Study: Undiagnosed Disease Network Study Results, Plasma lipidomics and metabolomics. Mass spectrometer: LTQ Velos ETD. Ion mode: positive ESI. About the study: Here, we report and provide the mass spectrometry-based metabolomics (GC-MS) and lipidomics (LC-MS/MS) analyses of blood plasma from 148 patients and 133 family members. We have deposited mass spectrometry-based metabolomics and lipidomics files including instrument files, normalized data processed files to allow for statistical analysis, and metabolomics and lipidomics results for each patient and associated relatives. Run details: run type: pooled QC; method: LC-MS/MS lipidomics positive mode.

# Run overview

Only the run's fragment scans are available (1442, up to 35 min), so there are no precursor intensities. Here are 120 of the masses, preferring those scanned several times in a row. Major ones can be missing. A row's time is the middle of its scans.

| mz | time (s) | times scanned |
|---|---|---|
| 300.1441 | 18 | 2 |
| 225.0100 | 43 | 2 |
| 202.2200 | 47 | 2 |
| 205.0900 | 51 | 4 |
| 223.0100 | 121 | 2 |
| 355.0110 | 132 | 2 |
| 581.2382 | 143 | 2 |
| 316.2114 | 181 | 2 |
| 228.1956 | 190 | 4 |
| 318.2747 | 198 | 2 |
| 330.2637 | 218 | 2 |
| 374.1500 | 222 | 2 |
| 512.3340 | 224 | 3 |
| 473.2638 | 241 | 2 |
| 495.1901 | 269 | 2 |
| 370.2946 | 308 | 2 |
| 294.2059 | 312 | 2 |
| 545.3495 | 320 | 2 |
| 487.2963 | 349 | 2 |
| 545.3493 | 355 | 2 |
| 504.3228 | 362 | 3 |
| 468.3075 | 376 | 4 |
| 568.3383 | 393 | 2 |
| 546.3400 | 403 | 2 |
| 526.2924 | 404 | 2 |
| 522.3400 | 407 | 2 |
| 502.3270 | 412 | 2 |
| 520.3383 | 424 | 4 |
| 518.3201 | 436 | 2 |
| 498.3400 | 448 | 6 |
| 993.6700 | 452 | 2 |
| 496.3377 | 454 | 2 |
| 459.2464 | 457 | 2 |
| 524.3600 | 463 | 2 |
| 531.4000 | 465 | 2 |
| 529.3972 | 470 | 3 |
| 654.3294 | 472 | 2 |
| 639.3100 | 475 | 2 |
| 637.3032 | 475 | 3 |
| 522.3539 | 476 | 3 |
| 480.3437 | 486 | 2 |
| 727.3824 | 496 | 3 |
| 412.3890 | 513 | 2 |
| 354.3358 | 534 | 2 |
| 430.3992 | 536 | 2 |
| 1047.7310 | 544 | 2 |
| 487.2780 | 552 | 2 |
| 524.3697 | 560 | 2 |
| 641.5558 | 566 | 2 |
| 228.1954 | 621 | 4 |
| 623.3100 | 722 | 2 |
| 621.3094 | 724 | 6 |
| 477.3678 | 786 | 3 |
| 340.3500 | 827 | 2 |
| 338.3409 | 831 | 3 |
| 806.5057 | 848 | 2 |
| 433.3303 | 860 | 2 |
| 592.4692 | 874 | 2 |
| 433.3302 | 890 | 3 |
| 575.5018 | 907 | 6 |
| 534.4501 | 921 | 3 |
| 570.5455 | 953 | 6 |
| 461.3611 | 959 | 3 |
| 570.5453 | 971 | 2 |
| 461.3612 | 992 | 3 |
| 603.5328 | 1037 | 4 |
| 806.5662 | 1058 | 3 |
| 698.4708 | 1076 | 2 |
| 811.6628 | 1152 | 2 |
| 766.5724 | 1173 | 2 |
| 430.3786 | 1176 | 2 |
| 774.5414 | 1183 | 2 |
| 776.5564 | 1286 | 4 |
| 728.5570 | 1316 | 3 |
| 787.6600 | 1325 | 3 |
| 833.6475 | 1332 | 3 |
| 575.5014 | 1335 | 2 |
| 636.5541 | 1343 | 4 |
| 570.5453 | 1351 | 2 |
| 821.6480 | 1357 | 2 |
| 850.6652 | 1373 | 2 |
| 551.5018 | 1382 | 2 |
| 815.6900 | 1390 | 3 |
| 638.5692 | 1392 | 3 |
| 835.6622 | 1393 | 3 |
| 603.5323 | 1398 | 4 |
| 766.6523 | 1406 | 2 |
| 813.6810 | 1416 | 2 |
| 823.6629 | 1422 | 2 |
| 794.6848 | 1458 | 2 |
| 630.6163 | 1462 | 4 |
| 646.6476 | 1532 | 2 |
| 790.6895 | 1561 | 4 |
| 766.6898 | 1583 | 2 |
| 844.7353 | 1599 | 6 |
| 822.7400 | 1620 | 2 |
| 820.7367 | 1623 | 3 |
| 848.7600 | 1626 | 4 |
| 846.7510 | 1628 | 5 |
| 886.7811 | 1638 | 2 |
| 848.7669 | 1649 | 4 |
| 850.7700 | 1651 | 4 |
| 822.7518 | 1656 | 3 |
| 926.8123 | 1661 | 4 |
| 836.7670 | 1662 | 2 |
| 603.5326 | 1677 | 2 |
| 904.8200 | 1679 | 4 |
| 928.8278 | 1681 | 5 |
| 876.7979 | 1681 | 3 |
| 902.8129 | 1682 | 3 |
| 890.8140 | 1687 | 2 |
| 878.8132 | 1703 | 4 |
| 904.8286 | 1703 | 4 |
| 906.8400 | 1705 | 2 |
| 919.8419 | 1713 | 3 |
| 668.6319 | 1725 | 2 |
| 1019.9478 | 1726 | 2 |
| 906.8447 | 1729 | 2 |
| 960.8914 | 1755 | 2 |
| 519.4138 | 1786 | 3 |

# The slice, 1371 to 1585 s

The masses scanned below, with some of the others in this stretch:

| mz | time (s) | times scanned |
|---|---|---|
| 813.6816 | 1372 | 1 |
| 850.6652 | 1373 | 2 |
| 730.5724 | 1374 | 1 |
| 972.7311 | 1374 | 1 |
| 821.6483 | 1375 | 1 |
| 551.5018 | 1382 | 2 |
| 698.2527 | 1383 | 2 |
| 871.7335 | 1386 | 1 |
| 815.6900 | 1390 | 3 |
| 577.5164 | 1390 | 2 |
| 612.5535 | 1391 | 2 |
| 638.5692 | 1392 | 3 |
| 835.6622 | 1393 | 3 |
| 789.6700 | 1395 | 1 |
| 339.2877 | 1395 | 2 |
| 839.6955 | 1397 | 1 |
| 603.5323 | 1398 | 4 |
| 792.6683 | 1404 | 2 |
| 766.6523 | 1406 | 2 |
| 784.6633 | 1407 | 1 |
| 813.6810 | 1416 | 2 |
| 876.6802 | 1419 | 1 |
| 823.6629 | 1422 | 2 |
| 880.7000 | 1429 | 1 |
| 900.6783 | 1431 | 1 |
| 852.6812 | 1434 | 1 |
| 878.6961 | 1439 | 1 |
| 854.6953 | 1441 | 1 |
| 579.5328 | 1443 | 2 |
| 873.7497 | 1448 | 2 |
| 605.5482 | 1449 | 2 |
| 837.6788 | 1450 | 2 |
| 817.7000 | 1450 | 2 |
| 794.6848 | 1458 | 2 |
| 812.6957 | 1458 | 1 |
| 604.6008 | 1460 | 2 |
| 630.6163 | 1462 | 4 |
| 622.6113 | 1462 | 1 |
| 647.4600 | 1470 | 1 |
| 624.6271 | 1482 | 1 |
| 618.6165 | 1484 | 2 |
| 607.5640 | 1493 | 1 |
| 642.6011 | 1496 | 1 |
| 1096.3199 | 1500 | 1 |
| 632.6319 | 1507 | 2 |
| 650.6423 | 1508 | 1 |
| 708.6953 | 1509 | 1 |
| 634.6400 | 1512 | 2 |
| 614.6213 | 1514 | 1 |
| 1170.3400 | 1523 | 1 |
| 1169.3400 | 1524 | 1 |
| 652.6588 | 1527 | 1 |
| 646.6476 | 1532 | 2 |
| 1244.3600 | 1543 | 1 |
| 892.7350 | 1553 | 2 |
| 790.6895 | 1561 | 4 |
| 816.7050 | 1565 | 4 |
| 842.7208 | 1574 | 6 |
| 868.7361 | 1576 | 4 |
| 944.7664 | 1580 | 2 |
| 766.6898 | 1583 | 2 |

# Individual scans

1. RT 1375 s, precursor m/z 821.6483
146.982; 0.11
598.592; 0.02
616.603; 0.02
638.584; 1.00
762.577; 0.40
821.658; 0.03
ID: Ion C46H91N2NaO6P+, likely [M+Na]+ of C46H91N2O6P; structure open. (p = 0.99). Class: Sphingolipids.
Fragment ions: 821.658 C46H91N2NaO6P+ precursor; 762.577 C43H82NNaO6P+ loss of C3H9N; 146.982 C2H5NaO4P+

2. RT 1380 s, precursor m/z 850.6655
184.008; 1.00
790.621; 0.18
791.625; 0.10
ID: Probably PC 42:3, C50H94NO8P, as [M+H-H2O]+. A better scan would help confirm this. (p = 0.72).
Fragment ions: 790.621 C48H87O6P+•

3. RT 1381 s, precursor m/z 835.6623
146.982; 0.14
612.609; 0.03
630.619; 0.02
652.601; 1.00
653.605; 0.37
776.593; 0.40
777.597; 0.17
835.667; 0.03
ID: [M+Na]+ of SM 42:2;O2, C47H93N2O6P. (p = 1.00).
Fragment ions: 835.667 C47H93N2NaO6P+ precursor; 776.593 C44H84NNaO6P+ loss of C3H9N; 146.982 C2H5NaO4P+

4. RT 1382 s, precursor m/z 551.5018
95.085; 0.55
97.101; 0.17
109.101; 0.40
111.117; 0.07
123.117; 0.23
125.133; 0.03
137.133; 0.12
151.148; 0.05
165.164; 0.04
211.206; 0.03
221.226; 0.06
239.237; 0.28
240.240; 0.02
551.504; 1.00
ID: Ion formula C35H67O4+; adduct and structure open. (p = 1.00). Class: Glycerolipids.
Fragment ions: 551.504 C35H67O4+ precursor; 239.237 C16H31O+; 221.226 C16H29+; 211.206 C14H27O+; 165.164 C12H21+; 151.148 C11H19+; 137.133 C10H17+; 125.133 C9H17+; 123.117 C9H15+; 111.117 C8H15+; 109.101 C8H13+; 97.101 C7H13+; 95.085 C7H11+

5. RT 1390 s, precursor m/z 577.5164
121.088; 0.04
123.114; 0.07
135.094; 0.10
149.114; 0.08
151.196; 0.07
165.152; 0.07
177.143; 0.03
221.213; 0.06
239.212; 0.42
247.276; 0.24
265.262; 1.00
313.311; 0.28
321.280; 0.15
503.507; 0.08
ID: Ion formula C37H69O4+; adduct and structure open. A better scan would help confirm this. Some main peaks are unassigned, so the spectrum may be mixed.

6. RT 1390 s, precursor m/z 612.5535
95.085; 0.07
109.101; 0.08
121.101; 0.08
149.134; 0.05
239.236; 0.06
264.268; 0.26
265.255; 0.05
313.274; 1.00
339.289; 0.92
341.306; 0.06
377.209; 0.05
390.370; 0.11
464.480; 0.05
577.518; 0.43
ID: Ion formula C37H74NO5+; adduct and structure open. (p = 1.00). Class: Glycerolipids.
Fragment ions: 577.518 C37H69O4+ loss of H2O + NH3; 464.480 C31H62NO+; 341.306 C21H41O3+; 339.289 C21H39O3+; 313.274 C19H37O3+; 264.268 C18H34N+; 239.236 C16H31O+; 121.101 C9H13+; 109.101 C8H13+; 95.085 C7H11+

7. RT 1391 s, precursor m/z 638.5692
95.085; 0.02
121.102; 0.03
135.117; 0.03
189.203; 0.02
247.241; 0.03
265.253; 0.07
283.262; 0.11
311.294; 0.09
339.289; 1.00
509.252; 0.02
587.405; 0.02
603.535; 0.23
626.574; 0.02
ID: diacylglycerol; DG 18:1_18:1; C39H72O5; [M+NH4]+.
Fragment ions: 603.535 C39H71O4+ loss of H2O + NH3; 339.289 C21H39O3+; 311.294 C20H39O2+; 283.262 C18H35O2+; 265.253 C18H33O+

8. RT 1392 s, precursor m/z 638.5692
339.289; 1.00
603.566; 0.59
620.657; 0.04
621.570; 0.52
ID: Best ion formula, uncertain: C39H76NO5+. (p = 0.81). Class: Glycerolipids.
Fragment ions: 339.289 C21H39O3+

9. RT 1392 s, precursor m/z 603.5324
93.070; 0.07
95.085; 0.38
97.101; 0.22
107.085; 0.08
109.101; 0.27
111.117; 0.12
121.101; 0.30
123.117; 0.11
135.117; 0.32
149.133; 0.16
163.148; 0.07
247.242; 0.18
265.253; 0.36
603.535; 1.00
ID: Ion formula C39H71O4+; adduct and structure open. (p = 1.00). Class: Glycerolipids.
Fragment ions: 603.535 C39H71O4+ precursor; 265.253 C18H33O+; 247.242 C18H31+; 163.148 C12H19+; 149.133 C11H17+; 135.117 C10H15+; 123.117 C9H15+; 121.101 C9H13+; 111.117 C8H15+; 109.101 C8H13+; 107.085 C8H11+; 97.101 C7H13+; 95.085 C7H11+; 93.070 C7H9+

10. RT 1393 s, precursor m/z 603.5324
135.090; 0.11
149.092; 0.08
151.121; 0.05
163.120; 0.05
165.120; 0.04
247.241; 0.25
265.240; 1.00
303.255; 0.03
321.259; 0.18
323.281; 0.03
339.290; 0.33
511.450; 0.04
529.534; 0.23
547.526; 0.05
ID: Best ion formula, uncertain: C39H71O4+.

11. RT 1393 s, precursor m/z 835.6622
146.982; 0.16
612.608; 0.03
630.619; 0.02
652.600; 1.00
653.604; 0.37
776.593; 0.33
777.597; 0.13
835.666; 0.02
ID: Ion C47H93N2NaO6P+, likely [M+Na]+ of C47H93N2O6P; structure open. (p = 0.95). Class: Sphingolipids.
Fragment ions: 835.666 C47H93N2NaO6P+ precursor; 776.593 C44H84NNaO6P+ loss of C3H9N; 146.982 C2H5NaO4P+

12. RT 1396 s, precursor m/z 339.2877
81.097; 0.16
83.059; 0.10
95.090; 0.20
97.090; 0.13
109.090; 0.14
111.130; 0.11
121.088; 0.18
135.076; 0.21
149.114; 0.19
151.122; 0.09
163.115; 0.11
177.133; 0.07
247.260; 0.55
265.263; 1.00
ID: Ion formula C21H39O3+; adduct and structure open. A better scan would help confirm this. Some main peaks are unassigned, so the spectrum may be mixed.

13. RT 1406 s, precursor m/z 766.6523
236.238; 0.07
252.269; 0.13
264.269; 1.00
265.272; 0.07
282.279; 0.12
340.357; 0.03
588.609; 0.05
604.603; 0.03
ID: Ion C46H88NO7+, likely [M+H-H2O]+ of C46H89NO8; structure open. (p = 0.99). Class: Sphingolipids.
Fragment ions: 588.609 C40H78NO+; 282.279 C18H36NO+; 264.269 C18H34N+; 252.269 C17H34N+; 236.238 C16H30N+

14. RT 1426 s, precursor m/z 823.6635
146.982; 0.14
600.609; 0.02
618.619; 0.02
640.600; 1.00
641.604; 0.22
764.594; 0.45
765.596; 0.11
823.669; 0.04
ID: Ion C46H93N2NaO6P+, likely [M+Na]+ of C46H93N2O6P; structure open. (p = 0.91). Class: Sphingolipids.
Fragment ions: 823.669 C46H93N2NaO6P+ precursor; 764.594 C43H84NNaO6P+ loss of C3H9N; 146.982 C2H5NaO4P+

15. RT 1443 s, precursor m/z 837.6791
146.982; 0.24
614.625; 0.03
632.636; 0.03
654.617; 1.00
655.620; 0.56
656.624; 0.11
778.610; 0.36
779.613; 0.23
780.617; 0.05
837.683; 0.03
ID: Ion C47H95N2NaO6P+, likely [M+Na]+ of C47H95N2O6P; structure open. (p = 0.99). Class: Sphingolipids.
Fragment ions: 837.683 C47H95N2NaO6P+ precursor; 778.610 C44H86NNaO6P+ loss of C3H9N; 146.982 C2H5NaO4P+

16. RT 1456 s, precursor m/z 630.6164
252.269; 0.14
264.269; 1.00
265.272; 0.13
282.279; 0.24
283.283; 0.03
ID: Cer 18:1;O2/24:1, C42H81NO3, [M+H-H2O]+; ceramide by its class-specific fragments.
Fragment ions: 282.279 C18H36NO+; 264.269 C18H34N+; 252.269 C17H34N+

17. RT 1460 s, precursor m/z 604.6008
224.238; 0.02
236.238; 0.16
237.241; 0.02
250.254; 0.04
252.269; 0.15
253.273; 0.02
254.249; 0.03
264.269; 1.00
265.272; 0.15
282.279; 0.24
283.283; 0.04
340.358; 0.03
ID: The fragments point to ceramide: Cer 18:1;O2/22:0, C40H79NO3, [M+H-H2O]+.
Fragment ions: 282.279 C18H36NO+; 264.269 C18H34N+; 252.269 C17H34N+; 236.238 C16H30N+

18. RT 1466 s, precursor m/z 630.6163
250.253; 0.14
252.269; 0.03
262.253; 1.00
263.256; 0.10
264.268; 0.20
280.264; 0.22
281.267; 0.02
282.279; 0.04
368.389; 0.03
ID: Ion formula C42H80NO2+; adduct and structure open. (p = 1.00). Class: Fatty Acyls.
Fragment ions: 282.279 C18H36NO+; 280.264 C18H34NO+; 264.268 C18H34N+; 262.253 C18H32N+; 250.253 C17H32N+

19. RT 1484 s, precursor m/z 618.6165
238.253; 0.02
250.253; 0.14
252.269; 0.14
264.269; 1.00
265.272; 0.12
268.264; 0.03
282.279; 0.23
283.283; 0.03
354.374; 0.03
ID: Level 3: Cer 18:1;O2/23:0 | C41H81NO3 | [M+H-H2O]+. Double-bond positions are not determined.
Fragment ions: 282.279 C18H36NO+; 264.269 C18H34N+; 252.269 C17H34N+; 250.253 C17H32N+

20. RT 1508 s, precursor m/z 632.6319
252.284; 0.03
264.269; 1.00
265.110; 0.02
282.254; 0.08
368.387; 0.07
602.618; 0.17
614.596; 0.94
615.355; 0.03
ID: ceramide; Cer 18:1;O2/24:0; C42H83NO3; [M+H-H2O]+.
Fragment ions: 368.387 C24H50NO+; 264.269 C18H34N+

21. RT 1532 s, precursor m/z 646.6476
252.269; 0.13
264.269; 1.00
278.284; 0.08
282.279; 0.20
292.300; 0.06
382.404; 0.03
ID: Fragments are those of a ceramide. Mass fits Cer 18:1;O2/25:0, C43H85NO3, as [M+H-H2O]+.
Fragment ions: 292.300 C20H38N+; 282.279 C18H36NO+; 278.284 C19H36N+; 264.269 C18H34N+; 252.269 C17H34N+

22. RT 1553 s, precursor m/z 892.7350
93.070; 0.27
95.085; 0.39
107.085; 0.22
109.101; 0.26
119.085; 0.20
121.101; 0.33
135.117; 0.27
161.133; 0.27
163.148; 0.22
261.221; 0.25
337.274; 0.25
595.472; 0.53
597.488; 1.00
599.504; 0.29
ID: [M+NH4]+ of TG 54:8, C57H94O6 (rule-based lipid annotation). Sum composition; the individual chains are not resolved.
Fragment ions: 599.504 C39H67O4+; 597.488 C39H65O4+; 595.472 C39H63O4+; 337.274 C21H37O3+; 261.221 C18H29O+; 163.148 C12H19+; 161.133 C12H17+; 135.117 C10H15+; 121.101 C9H13+; 119.085 C9H11+; 109.101 C8H13+; 107.085 C8H11+; 95.085 C7H11+; 93.070 C7H9+

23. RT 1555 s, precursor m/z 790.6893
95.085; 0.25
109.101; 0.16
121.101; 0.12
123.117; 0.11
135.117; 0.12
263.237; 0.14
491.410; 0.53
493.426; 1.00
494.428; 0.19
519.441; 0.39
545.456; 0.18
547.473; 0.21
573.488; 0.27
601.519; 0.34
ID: Level 3: TG 46:3 | C49H88O6 | [M+NH4]+.
Fragment ions: 601.519 C39H69O4+; 573.488 C37H65O4+; 547.473 C35H63O4+; 545.456 C35H61O4+; 519.441 C33H59O4+; 493.426 C31H57O4+; 491.410 C31H55O4+; 263.237 C18H31O+; 135.117 C10H15+; 123.117 C9H15+; 121.101 C9H13+; 109.101 C8H13+; 95.085 C7H11+

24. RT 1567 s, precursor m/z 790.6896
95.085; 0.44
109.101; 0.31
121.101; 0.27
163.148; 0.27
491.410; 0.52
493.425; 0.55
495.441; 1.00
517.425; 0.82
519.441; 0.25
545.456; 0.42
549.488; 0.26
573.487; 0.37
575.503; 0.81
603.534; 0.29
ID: Lipid: TG 46:3 (C49H88O6, [M+NH4]+).
Fragment ions: 603.534 C39H71O4+; 575.503 C37H67O4+; 573.487 C37H65O4+; 549.488 C35H65O4+; 545.456 C35H61O4+; 519.441 C33H59O4+; 517.425 C33H57O4+; 495.441 C31H59O4+; 493.425 C31H57O4+; 491.410 C31H55O4+; 163.148 C12H19+; 121.101 C9H13+; 109.101 C8H13+; 95.085 C7H11+

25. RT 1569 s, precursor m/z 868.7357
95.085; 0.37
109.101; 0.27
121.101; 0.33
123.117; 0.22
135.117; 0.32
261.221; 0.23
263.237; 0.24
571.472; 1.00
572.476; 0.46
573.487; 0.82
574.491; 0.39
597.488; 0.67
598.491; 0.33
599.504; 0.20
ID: triacylglycerol; TG 52:6; C55H94O6; [M+NH4]+.
Fragment ions: 599.504 C39H67O4+; 597.488 C39H65O4+; 573.487 C37H65O4+; 571.472 C37H63O4+; 263.237 C18H31O+; 261.221 C18H29O+; 135.117 C10H15+; 123.117 C9H15+; 121.101 C9H13+; 109.101 C8H13+; 95.085 C7H11+

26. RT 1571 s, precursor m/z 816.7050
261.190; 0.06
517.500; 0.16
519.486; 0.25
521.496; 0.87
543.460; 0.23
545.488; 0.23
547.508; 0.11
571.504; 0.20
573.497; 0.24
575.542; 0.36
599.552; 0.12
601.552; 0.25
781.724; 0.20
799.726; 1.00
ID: Best ion formula, uncertain: C51H94NO6+. (p = 0.80). Class: Glycerolipids.
Fragment ions: 601.552 C40H73O3+; 575.542 C38H71O3+; 547.508 C36H67O3+; 543.460 C32H63O6+; 517.500 C35H65O2+

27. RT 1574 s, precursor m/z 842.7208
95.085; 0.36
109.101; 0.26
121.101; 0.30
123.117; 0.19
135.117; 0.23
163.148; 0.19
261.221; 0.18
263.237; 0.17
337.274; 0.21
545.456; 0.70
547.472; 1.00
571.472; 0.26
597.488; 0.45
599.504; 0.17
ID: Lipid: TG 50:5 (C53H92O6, [M+NH4]+).
Fragment ions: 599.504 C39H67O4+; 597.488 C39H65O4+; 571.472 C37H63O4+; 547.472 C35H63O4+; 545.456 C35H61O4+; 337.274 C21H37O3+; 263.237 C18H31O+; 261.221 C18H29O+; 163.148 C12H19+; 135.117 C10H15+; 123.117 C9H15+; 121.101 C9H13+; 109.101 C8H13+; 95.085 C7H11+

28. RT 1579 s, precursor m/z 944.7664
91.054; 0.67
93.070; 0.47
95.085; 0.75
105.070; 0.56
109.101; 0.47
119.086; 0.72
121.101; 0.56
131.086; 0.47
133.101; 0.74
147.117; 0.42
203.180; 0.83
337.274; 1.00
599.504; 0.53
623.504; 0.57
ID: Lipid: TG 58:10 (C61H98O6, [M+NH4]+). Sum composition; the individual chains are not resolved.
Fragment ions: 623.504 C41H67O4+; 599.504 C39H67O4+; 337.274 C21H37O3+; 203.180 C15H23+; 147.117 C11H15+; 133.101 C10H13+; 131.086 C10H11+; 121.101 C9H13+; 119.086 C9H11+; 109.101 C8H13+; 105.070 C8H9+; 95.085 C7H11+; 93.070 C7H9+; 91.054 C7H7+

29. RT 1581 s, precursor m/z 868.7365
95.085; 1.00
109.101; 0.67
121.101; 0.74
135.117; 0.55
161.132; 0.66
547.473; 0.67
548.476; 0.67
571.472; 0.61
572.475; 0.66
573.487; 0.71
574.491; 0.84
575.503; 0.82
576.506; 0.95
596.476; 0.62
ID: triacylglycerol; TG 52:6; C55H94O6; [M+NH4]+.
Fragment ions: 575.503 C37H67O4+; 573.487 C37H65O4+; 571.472 C37H63O4+; 547.473 C35H63O4+; 161.132 C12H17+; 135.117 C10H15+; 121.101 C9H13+; 109.101 C8H13+; 95.085 C7H11+

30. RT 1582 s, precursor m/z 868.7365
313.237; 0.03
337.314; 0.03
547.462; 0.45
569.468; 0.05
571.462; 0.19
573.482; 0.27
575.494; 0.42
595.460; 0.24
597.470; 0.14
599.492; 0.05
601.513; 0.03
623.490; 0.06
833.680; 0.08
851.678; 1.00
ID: Ion formula C55H98NO6+; adduct and structure open. A better scan would help confirm this.

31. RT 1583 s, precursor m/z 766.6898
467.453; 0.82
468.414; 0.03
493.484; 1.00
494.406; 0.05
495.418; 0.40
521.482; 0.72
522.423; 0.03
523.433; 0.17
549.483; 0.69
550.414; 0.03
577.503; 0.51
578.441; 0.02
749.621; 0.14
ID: Ion formula C47H92NO6+; adduct and structure open. (p = 1.00). Class: Glycerolipids.
Fragment ions: 577.503 C36H67NO4+•; 523.433 C32H59O5+

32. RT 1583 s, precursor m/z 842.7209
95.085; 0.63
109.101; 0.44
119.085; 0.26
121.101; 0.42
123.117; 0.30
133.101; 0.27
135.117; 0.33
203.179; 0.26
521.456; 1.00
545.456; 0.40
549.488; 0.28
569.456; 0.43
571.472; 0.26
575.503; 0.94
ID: triacylglycerol; TG 50:5; C53H92O6; [M+NH4]+.
Fragment ions: 575.503 C37H67O4+; 571.472 C37H63O4+; 569.456 C37H61O4+; 549.488 C35H65O4+; 545.456 C35H61O4+; 521.456 C33H61O4+; 203.179 C15H23+; 135.117 C10H15+; 133.101 C10H13+; 123.117 C9H15+; 121.101 C9H13+; 119.085 C9H11+; 109.101 C8H13+; 95.085 C7H11+

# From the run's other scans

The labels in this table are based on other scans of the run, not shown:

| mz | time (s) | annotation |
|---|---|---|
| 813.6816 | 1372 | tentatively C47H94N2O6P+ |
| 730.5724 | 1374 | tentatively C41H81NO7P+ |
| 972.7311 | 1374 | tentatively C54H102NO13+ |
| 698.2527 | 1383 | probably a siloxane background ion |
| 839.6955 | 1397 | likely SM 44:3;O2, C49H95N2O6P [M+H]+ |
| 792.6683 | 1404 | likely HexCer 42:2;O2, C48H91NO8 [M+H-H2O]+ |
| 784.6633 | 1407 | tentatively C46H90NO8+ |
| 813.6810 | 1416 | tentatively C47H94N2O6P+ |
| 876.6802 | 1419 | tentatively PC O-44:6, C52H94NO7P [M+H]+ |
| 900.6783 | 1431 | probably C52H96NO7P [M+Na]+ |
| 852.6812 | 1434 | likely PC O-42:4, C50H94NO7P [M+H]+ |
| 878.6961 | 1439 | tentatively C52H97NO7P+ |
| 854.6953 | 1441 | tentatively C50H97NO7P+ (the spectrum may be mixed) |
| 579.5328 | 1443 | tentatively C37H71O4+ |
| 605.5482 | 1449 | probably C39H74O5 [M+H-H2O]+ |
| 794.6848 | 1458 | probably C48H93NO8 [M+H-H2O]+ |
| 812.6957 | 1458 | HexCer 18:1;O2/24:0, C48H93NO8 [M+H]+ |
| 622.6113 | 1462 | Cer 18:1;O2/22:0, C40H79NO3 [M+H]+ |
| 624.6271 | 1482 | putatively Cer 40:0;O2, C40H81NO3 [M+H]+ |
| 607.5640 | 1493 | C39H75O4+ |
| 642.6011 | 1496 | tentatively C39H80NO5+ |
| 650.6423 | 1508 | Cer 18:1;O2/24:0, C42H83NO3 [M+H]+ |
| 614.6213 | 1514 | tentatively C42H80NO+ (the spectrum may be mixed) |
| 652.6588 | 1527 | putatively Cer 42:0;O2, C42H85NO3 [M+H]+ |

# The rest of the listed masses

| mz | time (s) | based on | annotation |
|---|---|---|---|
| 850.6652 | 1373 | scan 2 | likely PC 42:3, C50H94NO8P [M+H-H2O]+ |
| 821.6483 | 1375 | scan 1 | probably C46H91N2O6P [M+Na]+ |
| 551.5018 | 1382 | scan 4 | C35H67O4+ |
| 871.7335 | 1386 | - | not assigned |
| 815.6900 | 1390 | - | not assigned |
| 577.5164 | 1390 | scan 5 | probably C37H69O4+ (the spectrum may be mixed) |
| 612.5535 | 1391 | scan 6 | C37H74NO5+ |
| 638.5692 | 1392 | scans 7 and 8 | DG 18:1_18:1, C39H72O5 [M+NH4]+ |
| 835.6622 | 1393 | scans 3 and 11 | SM 42:2;O2, C47H93N2O6P [M+Na]+ |
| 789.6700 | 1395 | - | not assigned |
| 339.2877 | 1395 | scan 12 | probably C21H39O3+ (the spectrum may be mixed) |
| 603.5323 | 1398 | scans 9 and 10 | C39H71O4+ |
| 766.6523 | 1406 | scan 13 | probably C46H89NO8 [M+H-H2O]+ |
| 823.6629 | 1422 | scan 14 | probably C46H93N2O6P [M+Na]+ |
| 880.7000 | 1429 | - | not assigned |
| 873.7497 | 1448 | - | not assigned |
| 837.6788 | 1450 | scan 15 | probably C47H95N2O6P [M+Na]+ |
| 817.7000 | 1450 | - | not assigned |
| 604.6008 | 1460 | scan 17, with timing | probably [M+H-H2O]+ of the molecule that gives 622.6113 (Cer 18:1;O2/22:0) |
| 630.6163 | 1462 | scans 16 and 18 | Cer 18:1;O2/24:1, C42H81NO3 [M+H-H2O]+ |
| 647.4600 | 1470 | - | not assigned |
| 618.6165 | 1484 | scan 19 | Cer 18:1;O2/23:0, C41H81NO3 [M+H-H2O]+ |
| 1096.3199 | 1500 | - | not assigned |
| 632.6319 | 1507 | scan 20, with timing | probably [M+H-H2O]+ of the molecule that gives 650.6423 (Cer 18:1;O2/24:0) |
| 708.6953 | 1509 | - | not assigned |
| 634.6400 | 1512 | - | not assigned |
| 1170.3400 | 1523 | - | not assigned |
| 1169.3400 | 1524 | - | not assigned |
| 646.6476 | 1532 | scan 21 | Cer 18:1;O2/25:0, C43H85NO3 [M+H-H2O]+ |
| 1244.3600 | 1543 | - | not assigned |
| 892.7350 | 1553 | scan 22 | TG 54:8, C57H94O6 [M+NH4]+ |
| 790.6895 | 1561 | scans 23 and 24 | TG 46:3, C49H88O6 [M+NH4]+ |
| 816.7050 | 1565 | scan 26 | tentatively C51H94NO6+ |
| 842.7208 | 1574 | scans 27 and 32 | TG 50:5, C53H92O6 [M+NH4]+ |
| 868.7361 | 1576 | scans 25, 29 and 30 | TG 52:6, C55H94O6 [M+NH4]+ |
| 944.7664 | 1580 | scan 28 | TG 58:10, C61H98O6 [M+NH4]+ |
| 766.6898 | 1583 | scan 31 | C47H92NO6+ |

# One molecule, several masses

- At 1462 s, 2 masses probably come from one molecule, Cer 18:1;O2/22:0 (C40H79NO3): 622.6113 [M+H]+ and 604.6008 [M+H-H2O]+.
- At 1508 s, 2 masses probably come from one molecule, Cer 18:1;O2/24:0 (C42H83NO3): 650.6423 [M+H]+ and 632.6319 [M+H-H2O]+.